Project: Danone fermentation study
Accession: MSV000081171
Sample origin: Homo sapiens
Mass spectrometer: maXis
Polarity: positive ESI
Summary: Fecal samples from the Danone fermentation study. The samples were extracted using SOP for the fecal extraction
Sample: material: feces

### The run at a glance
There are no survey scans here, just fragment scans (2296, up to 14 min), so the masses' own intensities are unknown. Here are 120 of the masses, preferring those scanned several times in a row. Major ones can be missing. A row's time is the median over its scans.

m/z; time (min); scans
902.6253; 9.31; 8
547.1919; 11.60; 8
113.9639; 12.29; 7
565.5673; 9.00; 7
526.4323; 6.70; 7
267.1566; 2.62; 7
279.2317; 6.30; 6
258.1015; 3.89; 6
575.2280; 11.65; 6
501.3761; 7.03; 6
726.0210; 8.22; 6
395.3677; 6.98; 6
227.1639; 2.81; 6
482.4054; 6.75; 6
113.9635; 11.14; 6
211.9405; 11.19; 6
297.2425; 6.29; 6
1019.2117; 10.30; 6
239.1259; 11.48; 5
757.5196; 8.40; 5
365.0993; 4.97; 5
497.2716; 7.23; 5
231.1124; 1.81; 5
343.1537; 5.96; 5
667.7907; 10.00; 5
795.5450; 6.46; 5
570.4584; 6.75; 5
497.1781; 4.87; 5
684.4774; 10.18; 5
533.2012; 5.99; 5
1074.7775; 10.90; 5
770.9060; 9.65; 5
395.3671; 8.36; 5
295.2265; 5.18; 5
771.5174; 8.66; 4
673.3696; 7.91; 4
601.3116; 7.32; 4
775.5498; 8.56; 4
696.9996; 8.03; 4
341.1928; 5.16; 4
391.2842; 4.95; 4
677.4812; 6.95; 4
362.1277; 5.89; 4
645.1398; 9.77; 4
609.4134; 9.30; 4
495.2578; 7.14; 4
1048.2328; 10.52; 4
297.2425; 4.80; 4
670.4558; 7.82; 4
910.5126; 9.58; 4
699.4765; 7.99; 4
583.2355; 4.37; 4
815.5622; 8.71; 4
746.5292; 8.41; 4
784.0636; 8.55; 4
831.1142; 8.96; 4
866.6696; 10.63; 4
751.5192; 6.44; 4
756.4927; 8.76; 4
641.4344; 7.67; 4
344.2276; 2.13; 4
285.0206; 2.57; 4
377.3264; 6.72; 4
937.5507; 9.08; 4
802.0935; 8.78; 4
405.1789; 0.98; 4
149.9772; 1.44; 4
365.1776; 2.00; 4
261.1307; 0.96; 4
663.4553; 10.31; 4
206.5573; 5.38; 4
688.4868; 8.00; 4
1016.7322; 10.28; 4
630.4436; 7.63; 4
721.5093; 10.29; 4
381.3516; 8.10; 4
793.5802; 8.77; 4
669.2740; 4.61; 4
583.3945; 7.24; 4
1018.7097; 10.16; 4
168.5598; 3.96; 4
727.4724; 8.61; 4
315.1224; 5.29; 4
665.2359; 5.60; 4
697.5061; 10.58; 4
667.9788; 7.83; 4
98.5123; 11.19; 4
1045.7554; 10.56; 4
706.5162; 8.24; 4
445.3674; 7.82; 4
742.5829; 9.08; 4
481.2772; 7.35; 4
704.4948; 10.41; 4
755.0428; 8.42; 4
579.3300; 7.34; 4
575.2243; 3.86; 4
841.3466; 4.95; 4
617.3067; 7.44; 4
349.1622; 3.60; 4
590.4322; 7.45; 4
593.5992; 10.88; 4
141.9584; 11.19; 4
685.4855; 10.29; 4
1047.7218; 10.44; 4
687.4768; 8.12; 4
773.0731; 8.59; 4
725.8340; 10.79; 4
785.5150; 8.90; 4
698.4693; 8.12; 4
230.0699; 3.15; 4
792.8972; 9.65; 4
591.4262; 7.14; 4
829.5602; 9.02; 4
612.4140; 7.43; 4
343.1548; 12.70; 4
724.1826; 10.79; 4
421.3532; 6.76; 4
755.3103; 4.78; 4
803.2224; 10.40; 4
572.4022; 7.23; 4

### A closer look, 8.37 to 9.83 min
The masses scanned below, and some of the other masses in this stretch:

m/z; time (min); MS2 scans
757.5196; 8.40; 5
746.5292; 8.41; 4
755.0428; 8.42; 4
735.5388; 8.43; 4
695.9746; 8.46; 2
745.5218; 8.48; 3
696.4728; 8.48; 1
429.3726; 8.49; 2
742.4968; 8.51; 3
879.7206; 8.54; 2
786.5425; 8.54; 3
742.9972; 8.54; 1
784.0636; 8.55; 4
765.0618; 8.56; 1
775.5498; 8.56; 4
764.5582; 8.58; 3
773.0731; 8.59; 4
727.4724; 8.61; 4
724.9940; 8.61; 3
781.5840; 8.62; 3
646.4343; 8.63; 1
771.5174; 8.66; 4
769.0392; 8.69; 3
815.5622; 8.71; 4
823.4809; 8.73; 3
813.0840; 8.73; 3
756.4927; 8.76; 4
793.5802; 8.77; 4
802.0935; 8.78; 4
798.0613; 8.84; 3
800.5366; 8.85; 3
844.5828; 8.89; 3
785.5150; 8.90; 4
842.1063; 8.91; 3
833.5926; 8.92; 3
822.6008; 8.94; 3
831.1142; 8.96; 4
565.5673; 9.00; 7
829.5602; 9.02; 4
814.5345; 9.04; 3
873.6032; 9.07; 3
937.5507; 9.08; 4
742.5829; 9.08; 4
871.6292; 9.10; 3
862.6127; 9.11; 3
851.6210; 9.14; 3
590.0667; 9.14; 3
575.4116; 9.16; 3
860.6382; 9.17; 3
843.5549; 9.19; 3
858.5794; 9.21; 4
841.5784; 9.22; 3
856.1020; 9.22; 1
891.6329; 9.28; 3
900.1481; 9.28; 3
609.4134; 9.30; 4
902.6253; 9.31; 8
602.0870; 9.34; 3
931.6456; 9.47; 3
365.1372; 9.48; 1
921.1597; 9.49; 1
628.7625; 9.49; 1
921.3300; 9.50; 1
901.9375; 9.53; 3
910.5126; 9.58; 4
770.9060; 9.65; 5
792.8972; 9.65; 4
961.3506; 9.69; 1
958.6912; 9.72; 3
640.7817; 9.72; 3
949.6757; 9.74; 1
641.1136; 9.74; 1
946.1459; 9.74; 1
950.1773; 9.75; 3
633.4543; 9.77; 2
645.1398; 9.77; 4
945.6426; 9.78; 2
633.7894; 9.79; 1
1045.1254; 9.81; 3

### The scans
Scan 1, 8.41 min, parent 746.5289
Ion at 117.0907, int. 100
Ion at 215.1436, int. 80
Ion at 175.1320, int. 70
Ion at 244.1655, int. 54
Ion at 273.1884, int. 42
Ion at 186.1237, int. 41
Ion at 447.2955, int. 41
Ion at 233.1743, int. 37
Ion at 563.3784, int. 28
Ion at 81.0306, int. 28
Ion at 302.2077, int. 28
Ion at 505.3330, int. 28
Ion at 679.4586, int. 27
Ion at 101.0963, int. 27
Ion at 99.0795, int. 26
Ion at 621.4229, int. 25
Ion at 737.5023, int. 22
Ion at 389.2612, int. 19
Fragments with one fitting formula: 101.0963 C6H13O+. No formula scored well. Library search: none.

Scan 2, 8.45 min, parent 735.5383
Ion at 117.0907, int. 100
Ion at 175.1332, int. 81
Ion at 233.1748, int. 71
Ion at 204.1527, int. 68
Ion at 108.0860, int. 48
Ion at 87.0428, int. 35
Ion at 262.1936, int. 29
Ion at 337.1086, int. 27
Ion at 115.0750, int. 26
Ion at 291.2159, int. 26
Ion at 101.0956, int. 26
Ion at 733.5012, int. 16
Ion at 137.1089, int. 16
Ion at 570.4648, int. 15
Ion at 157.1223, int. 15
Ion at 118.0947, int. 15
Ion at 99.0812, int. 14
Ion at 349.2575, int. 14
Fragments with one fitting formula: 157.1223 C9H17O2+, 99.0812 C6H11O+. No formula scored well. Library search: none.

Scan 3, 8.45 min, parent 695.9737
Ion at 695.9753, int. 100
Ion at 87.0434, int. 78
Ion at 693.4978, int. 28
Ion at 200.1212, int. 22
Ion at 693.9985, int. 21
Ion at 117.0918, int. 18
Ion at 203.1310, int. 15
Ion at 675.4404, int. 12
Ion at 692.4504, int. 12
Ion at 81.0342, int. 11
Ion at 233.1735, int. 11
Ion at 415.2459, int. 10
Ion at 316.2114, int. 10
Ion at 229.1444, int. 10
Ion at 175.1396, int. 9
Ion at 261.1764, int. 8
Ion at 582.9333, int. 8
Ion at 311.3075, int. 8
Fragments with one fitting formula: 117.0918 C6H13O2+, 87.0434 C4H7O2+, 81.0342 C5H5O+. No formula scored well. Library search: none.

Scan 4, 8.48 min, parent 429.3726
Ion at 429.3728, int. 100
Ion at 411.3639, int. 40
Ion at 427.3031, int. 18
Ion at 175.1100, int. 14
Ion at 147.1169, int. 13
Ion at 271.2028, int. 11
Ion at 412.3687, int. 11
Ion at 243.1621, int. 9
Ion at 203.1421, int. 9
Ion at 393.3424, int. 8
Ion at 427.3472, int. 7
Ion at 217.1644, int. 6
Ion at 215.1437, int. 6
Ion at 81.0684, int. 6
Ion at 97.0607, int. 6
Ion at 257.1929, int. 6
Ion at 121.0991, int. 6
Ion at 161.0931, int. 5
Fragment formulas: 411.3639 C29H47O+, 215.1437 C15H19O+, 203.1421 C14H19O+, 147.1169 C11H15+. Best ion formula, uncertain: C29H49O2+.

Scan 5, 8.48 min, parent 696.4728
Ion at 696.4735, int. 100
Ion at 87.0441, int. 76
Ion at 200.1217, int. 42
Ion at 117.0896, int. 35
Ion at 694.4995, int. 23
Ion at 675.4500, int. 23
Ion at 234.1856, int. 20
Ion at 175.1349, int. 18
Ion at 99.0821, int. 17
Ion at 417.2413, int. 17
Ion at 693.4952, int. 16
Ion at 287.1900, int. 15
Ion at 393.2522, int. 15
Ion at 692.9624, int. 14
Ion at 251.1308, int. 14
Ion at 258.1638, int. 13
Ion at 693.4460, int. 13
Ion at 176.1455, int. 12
Fragments with one fitting formula: 87.0441 C4H7O2+. No formula scored well. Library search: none.

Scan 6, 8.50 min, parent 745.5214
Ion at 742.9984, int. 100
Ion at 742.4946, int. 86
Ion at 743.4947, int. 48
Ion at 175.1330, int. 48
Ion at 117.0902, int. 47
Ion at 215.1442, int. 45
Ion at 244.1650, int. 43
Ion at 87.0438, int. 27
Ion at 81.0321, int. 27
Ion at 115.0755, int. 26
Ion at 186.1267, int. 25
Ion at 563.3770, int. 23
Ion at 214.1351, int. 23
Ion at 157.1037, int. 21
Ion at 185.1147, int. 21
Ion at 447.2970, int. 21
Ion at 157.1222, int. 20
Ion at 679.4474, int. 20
Fragments with one fitting formula: 157.1222 C9H17O2+, 115.0755 C6H11O2+, 87.0438 C4H7O2+. No formula scored well. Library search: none.

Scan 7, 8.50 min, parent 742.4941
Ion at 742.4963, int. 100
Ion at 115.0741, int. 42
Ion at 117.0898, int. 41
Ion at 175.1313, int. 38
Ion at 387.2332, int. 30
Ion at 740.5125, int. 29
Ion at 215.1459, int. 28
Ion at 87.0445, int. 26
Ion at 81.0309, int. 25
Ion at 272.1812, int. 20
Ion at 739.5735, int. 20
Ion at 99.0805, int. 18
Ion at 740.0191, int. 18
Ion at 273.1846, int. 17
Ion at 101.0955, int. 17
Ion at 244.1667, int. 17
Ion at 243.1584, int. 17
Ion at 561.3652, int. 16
Fragments with one fitting formula: 99.0805 C6H11O+, 87.0445 C4H7O2+. No formula scored well. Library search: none.

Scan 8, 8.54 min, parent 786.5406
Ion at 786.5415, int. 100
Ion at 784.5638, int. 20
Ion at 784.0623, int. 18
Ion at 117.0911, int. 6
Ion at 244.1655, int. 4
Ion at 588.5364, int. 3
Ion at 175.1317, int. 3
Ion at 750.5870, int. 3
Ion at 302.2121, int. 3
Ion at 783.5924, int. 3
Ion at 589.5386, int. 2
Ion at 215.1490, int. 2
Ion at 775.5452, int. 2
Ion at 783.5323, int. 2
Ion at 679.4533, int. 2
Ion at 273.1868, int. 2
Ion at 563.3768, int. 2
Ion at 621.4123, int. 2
Best ion formula, uncertain: C46H77NO7P+. A better scan would help confirm this.

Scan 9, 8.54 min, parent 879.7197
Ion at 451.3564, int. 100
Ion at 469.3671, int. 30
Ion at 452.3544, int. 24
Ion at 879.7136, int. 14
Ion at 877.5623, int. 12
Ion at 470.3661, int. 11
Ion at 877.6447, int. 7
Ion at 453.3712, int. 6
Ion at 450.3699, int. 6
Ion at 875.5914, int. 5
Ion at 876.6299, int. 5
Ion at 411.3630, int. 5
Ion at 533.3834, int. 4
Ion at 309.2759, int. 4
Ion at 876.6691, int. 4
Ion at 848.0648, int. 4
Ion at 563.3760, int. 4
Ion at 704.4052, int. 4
Assigned ions: 411.3630 C29H47O+, 309.2759 C18H38NaO2+. Best ion formula, uncertain: C58H96NaO4+. Estimated probability 0.88. Class: Steroids and steroid derivatives.

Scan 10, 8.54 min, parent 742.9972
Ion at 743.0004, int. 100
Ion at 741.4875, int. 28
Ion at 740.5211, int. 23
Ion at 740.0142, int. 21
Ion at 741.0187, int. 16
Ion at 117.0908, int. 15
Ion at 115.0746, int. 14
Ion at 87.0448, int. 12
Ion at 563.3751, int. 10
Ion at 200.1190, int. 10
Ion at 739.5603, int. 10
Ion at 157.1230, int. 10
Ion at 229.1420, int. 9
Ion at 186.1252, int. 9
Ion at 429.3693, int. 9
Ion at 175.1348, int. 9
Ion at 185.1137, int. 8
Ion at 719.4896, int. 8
Fragments with one fitting formula: 157.1230 C9H17O2+, 87.0448 C4H7O2+. No formula scored well. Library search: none.

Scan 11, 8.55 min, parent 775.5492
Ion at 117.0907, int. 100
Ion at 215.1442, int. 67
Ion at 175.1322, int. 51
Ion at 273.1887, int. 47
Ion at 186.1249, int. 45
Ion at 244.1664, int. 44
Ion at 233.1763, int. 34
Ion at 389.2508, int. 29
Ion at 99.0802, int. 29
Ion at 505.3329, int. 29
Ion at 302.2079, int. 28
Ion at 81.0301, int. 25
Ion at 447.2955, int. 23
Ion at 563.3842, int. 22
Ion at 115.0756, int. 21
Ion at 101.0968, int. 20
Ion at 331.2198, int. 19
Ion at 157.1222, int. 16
Fragments with one fitting formula: 157.1222 C9H17O2+, 115.0756 C6H11O2+, 101.0968 C6H13O+. No formula scored well. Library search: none.

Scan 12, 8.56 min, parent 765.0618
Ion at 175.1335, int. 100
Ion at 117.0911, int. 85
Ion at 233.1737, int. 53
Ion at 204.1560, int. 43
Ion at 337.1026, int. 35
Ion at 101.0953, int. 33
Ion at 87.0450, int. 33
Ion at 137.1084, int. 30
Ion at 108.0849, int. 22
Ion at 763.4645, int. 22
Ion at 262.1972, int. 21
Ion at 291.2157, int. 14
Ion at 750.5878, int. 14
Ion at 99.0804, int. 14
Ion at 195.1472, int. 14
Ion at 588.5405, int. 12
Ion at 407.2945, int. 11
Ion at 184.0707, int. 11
Fragments with one fitting formula: 117.0911 C6H13O2+, 99.0804 C6H11O+. No formula scored well. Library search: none.

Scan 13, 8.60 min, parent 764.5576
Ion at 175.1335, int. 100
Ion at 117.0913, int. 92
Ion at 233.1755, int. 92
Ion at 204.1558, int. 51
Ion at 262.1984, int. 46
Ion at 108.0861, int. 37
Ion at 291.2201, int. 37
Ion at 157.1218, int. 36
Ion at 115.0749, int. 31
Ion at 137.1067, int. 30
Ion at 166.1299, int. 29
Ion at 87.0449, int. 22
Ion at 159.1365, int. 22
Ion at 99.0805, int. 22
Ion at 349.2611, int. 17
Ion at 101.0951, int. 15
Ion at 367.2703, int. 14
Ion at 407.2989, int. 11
Tentatively the lipid PC 36:4 (C44H80NO8P, [M+H-H2O]+). A better scan would help confirm this. Estimated probability 0.68.

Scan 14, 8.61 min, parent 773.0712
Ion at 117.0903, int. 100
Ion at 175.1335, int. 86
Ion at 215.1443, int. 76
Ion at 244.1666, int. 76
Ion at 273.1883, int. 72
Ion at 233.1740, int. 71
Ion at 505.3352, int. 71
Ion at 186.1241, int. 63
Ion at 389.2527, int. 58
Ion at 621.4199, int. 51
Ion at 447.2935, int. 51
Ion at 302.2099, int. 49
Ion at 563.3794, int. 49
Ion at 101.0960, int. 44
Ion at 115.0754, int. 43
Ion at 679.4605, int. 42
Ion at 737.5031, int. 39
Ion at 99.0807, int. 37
Fragments with one fitting formula: 115.0754 C6H11O2+, 99.0807 C6H11O+. No formula scored well. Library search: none.

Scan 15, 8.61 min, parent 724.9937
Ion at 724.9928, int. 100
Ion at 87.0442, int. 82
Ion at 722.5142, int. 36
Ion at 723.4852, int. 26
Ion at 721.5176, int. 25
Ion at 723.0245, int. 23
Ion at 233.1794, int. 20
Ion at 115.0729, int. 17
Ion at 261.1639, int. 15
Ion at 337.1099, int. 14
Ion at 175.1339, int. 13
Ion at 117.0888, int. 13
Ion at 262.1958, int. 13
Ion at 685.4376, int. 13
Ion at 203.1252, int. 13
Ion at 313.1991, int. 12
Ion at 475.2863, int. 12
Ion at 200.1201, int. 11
Fragments with one fitting formula: 87.0442 C4H7O2+. No formula scored well. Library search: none.

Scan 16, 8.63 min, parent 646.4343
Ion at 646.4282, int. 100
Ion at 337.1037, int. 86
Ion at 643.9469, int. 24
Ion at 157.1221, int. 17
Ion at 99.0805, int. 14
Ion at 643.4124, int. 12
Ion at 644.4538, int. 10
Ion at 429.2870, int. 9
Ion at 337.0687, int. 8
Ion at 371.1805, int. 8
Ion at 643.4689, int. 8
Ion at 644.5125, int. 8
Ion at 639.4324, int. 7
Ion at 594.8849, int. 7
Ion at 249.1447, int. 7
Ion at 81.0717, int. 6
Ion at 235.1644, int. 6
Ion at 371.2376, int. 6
Fragments with one fitting formula: 99.0805 C6H11O+. No formula scored well. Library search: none.

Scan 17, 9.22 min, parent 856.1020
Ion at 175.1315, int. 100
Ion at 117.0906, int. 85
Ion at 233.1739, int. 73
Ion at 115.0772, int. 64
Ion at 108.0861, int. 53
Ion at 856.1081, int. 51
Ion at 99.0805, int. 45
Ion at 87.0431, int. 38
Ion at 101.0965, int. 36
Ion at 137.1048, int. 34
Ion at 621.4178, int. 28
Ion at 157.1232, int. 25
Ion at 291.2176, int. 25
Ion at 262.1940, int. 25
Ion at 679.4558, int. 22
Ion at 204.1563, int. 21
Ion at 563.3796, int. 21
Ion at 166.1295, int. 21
Fragments with one fitting formula: 101.0965 C6H13O+, 99.0805 C6H11O+, 87.0431 C4H7O2+. No formula scored well. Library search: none.

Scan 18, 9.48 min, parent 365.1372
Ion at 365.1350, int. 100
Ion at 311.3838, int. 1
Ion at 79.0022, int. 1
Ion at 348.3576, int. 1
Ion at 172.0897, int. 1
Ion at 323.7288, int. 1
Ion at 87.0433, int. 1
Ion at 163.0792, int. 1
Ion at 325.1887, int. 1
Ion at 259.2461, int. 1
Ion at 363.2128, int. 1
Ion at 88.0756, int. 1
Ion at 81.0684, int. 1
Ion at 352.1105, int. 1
Best ion formula, uncertain: C20H22NaO5+. A better scan would help confirm this.

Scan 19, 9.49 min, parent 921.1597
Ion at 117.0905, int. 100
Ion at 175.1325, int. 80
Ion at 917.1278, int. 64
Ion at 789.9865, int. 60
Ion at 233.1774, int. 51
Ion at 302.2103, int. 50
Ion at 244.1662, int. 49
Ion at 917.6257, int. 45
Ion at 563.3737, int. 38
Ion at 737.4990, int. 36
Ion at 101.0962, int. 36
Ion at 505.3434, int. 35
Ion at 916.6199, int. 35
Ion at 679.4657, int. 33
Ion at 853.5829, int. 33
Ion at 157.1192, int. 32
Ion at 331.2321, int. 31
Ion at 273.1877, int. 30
Fragments with one fitting formula: 101.0962 C6H13O+. No formula scored well. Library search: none.

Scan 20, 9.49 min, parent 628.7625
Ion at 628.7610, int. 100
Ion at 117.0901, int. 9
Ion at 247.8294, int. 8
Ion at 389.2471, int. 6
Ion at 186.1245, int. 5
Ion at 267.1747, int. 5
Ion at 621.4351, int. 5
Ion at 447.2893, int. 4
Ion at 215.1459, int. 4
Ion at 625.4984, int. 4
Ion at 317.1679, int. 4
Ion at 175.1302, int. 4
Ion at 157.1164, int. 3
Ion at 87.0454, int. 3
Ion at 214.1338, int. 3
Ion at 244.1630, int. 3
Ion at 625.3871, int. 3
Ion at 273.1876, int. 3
Reads as inorganic or metal-containing ion. A better scan would help confirm this. Estimated probability 0.78.

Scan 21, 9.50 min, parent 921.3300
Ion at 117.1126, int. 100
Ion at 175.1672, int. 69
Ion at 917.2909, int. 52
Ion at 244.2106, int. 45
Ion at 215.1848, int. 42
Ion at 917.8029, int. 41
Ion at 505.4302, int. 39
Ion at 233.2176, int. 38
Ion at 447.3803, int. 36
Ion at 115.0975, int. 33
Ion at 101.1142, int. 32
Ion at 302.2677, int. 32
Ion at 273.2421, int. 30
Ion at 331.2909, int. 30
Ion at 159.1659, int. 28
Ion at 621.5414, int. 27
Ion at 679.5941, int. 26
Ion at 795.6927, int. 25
Fragments with one fitting formula: 117.1126 C4H13N4+, 115.0975 C4H11N4+. No formula scored well. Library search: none.

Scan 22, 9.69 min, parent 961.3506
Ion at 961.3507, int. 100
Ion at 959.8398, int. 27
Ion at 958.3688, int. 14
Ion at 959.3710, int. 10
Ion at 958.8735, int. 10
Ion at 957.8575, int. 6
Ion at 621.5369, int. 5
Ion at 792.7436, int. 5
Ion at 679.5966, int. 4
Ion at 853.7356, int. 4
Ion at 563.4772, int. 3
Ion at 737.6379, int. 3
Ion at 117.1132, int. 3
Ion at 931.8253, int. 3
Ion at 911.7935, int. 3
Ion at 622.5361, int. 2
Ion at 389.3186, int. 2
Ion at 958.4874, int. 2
Fragments with one fitting formula: 117.1132 C4H13N4+. No formula scored well. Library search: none.

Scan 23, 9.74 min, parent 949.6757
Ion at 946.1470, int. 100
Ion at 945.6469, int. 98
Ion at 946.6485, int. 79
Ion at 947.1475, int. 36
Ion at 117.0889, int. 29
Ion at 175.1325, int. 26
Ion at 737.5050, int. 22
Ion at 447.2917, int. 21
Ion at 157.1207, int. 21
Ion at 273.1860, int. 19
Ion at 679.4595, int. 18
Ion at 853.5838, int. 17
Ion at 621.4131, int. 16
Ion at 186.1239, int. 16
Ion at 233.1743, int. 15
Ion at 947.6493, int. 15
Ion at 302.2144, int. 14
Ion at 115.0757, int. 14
Fragments with one fitting formula: 115.0757 C6H11O2+. No formula scored well. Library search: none.

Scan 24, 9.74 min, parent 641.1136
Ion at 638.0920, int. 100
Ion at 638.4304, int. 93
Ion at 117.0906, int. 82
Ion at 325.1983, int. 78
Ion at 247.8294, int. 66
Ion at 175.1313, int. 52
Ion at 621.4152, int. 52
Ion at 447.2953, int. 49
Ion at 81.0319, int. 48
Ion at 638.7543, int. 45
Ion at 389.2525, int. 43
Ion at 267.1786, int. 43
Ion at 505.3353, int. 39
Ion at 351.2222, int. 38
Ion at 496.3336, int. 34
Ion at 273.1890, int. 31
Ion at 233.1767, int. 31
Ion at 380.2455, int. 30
Best ion formula, uncertain: C30H25O16+. A better scan would help confirm this. Much of the strong signal is not assigned to this ion.

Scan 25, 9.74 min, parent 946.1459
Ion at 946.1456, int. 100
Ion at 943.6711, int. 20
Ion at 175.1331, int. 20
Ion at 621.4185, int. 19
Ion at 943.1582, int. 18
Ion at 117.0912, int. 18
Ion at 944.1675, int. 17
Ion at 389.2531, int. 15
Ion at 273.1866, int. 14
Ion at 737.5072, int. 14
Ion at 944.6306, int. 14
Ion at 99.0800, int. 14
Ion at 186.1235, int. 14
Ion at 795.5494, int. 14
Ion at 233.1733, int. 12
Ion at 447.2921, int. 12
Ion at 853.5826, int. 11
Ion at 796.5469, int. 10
Fragments with one fitting formula: 117.0912 C6H13O2+. No formula scored well. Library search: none.

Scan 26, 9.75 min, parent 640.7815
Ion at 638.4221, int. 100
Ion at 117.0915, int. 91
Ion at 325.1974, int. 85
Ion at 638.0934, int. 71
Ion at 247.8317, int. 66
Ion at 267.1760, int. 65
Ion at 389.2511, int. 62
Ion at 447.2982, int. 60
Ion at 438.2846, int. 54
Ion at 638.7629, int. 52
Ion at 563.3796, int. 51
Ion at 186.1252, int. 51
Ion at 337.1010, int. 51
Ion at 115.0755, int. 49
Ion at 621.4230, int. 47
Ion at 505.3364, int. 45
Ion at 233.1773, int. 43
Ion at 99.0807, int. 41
Fragments with one fitting formula: 117.0915 C6H13O2+, 115.0755 C6H11O2+, 99.0807 C6H11O+. No formula scored well. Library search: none.

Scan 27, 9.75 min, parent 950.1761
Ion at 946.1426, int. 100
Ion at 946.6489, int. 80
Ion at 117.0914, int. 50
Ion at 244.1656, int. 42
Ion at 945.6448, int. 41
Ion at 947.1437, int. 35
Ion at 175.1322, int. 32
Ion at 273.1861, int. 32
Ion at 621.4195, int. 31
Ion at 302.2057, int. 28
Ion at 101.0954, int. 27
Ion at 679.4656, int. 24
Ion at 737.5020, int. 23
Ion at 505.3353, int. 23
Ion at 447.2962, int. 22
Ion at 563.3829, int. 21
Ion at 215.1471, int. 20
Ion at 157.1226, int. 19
Fragments with one fitting formula: 157.1226 C9H17O2+, 117.0914 C6H13O2+. No formula scored well. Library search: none.

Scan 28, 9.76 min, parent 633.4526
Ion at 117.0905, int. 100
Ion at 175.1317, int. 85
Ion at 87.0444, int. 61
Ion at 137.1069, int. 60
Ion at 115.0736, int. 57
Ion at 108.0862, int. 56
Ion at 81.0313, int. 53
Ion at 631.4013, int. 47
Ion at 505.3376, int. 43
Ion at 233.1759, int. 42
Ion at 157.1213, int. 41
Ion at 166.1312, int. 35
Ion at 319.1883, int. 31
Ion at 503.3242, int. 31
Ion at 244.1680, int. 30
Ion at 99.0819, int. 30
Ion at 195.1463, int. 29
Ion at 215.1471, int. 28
Fragments with one fitting formula: 137.1069 C8H13N2+, 87.0444 C4H7O2+. No formula scored well. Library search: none.

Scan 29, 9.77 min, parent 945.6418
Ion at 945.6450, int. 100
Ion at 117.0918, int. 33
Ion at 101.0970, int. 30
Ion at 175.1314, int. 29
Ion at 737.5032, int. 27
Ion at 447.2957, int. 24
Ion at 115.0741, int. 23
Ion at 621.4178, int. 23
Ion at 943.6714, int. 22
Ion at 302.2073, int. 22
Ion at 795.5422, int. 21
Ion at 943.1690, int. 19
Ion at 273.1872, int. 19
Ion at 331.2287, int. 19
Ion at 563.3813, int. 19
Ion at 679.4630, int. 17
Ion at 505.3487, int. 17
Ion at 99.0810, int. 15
Fragments with one fitting formula: 117.0918 C6H13O2+, 99.0810 C6H11O+. No formula scored well. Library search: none.

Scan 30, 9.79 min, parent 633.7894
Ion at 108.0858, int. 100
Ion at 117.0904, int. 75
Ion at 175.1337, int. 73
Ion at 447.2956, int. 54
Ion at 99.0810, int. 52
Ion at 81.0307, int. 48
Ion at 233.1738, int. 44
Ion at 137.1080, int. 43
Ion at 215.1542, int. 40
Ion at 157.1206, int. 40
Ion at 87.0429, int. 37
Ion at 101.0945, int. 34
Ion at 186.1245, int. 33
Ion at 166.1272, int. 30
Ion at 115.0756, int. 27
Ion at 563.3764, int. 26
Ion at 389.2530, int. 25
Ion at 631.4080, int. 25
Fragments with one fitting formula: 137.1080 C8H13N2+, 115.0756 C6H11O2+, 99.0810 C6H11O+. No formula scored well. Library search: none.

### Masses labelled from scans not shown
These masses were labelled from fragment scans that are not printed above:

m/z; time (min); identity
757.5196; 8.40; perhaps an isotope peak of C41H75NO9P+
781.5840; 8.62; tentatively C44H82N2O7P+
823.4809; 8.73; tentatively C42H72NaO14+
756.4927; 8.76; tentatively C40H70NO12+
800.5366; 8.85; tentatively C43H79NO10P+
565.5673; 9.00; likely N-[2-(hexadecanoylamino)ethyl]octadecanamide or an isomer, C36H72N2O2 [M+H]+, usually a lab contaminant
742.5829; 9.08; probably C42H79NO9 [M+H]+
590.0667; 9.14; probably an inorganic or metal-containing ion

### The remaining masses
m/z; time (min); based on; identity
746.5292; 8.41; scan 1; no label
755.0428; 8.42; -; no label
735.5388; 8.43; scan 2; no label
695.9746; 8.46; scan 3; no label
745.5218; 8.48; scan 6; no label
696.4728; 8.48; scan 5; no label
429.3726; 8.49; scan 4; tentatively C29H49O2+
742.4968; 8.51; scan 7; no label
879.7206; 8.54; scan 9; tentatively C58H96NaO4+
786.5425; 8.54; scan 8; tentatively C46H77NO7P+
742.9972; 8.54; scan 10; no label
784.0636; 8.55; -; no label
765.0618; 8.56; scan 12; no label
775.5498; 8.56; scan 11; no label
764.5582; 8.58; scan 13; tentatively PC 36:4, C44H80NO8P [M+H-H2O]+
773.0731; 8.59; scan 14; no label
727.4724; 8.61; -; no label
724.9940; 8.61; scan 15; no label
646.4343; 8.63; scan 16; no label
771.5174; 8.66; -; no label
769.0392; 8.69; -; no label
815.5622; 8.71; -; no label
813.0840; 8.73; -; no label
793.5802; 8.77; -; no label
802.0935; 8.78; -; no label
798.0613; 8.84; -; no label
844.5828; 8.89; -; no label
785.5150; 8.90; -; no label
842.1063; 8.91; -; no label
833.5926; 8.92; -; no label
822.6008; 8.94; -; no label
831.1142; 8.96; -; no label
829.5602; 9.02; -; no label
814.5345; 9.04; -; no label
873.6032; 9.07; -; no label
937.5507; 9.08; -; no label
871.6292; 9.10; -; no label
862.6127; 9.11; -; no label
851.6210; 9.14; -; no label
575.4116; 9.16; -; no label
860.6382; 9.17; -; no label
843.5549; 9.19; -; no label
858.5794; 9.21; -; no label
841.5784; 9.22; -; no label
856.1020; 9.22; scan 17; no label
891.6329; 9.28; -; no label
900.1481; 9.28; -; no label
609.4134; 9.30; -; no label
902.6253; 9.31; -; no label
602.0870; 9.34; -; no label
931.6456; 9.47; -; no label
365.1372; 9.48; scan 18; tentatively C20H22NaO5+
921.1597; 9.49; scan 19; no label
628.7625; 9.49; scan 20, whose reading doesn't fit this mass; no label
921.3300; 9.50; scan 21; no label
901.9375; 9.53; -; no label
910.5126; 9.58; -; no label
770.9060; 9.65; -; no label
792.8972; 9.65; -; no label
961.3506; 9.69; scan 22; no label
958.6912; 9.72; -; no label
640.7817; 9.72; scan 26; no label
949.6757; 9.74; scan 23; no label
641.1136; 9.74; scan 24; tentatively C30H25O16+ (the spectrum may be mixed)
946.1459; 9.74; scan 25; no label
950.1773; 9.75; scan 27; no label
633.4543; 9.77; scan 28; no label
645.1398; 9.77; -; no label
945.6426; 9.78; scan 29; no label
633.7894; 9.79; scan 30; no label
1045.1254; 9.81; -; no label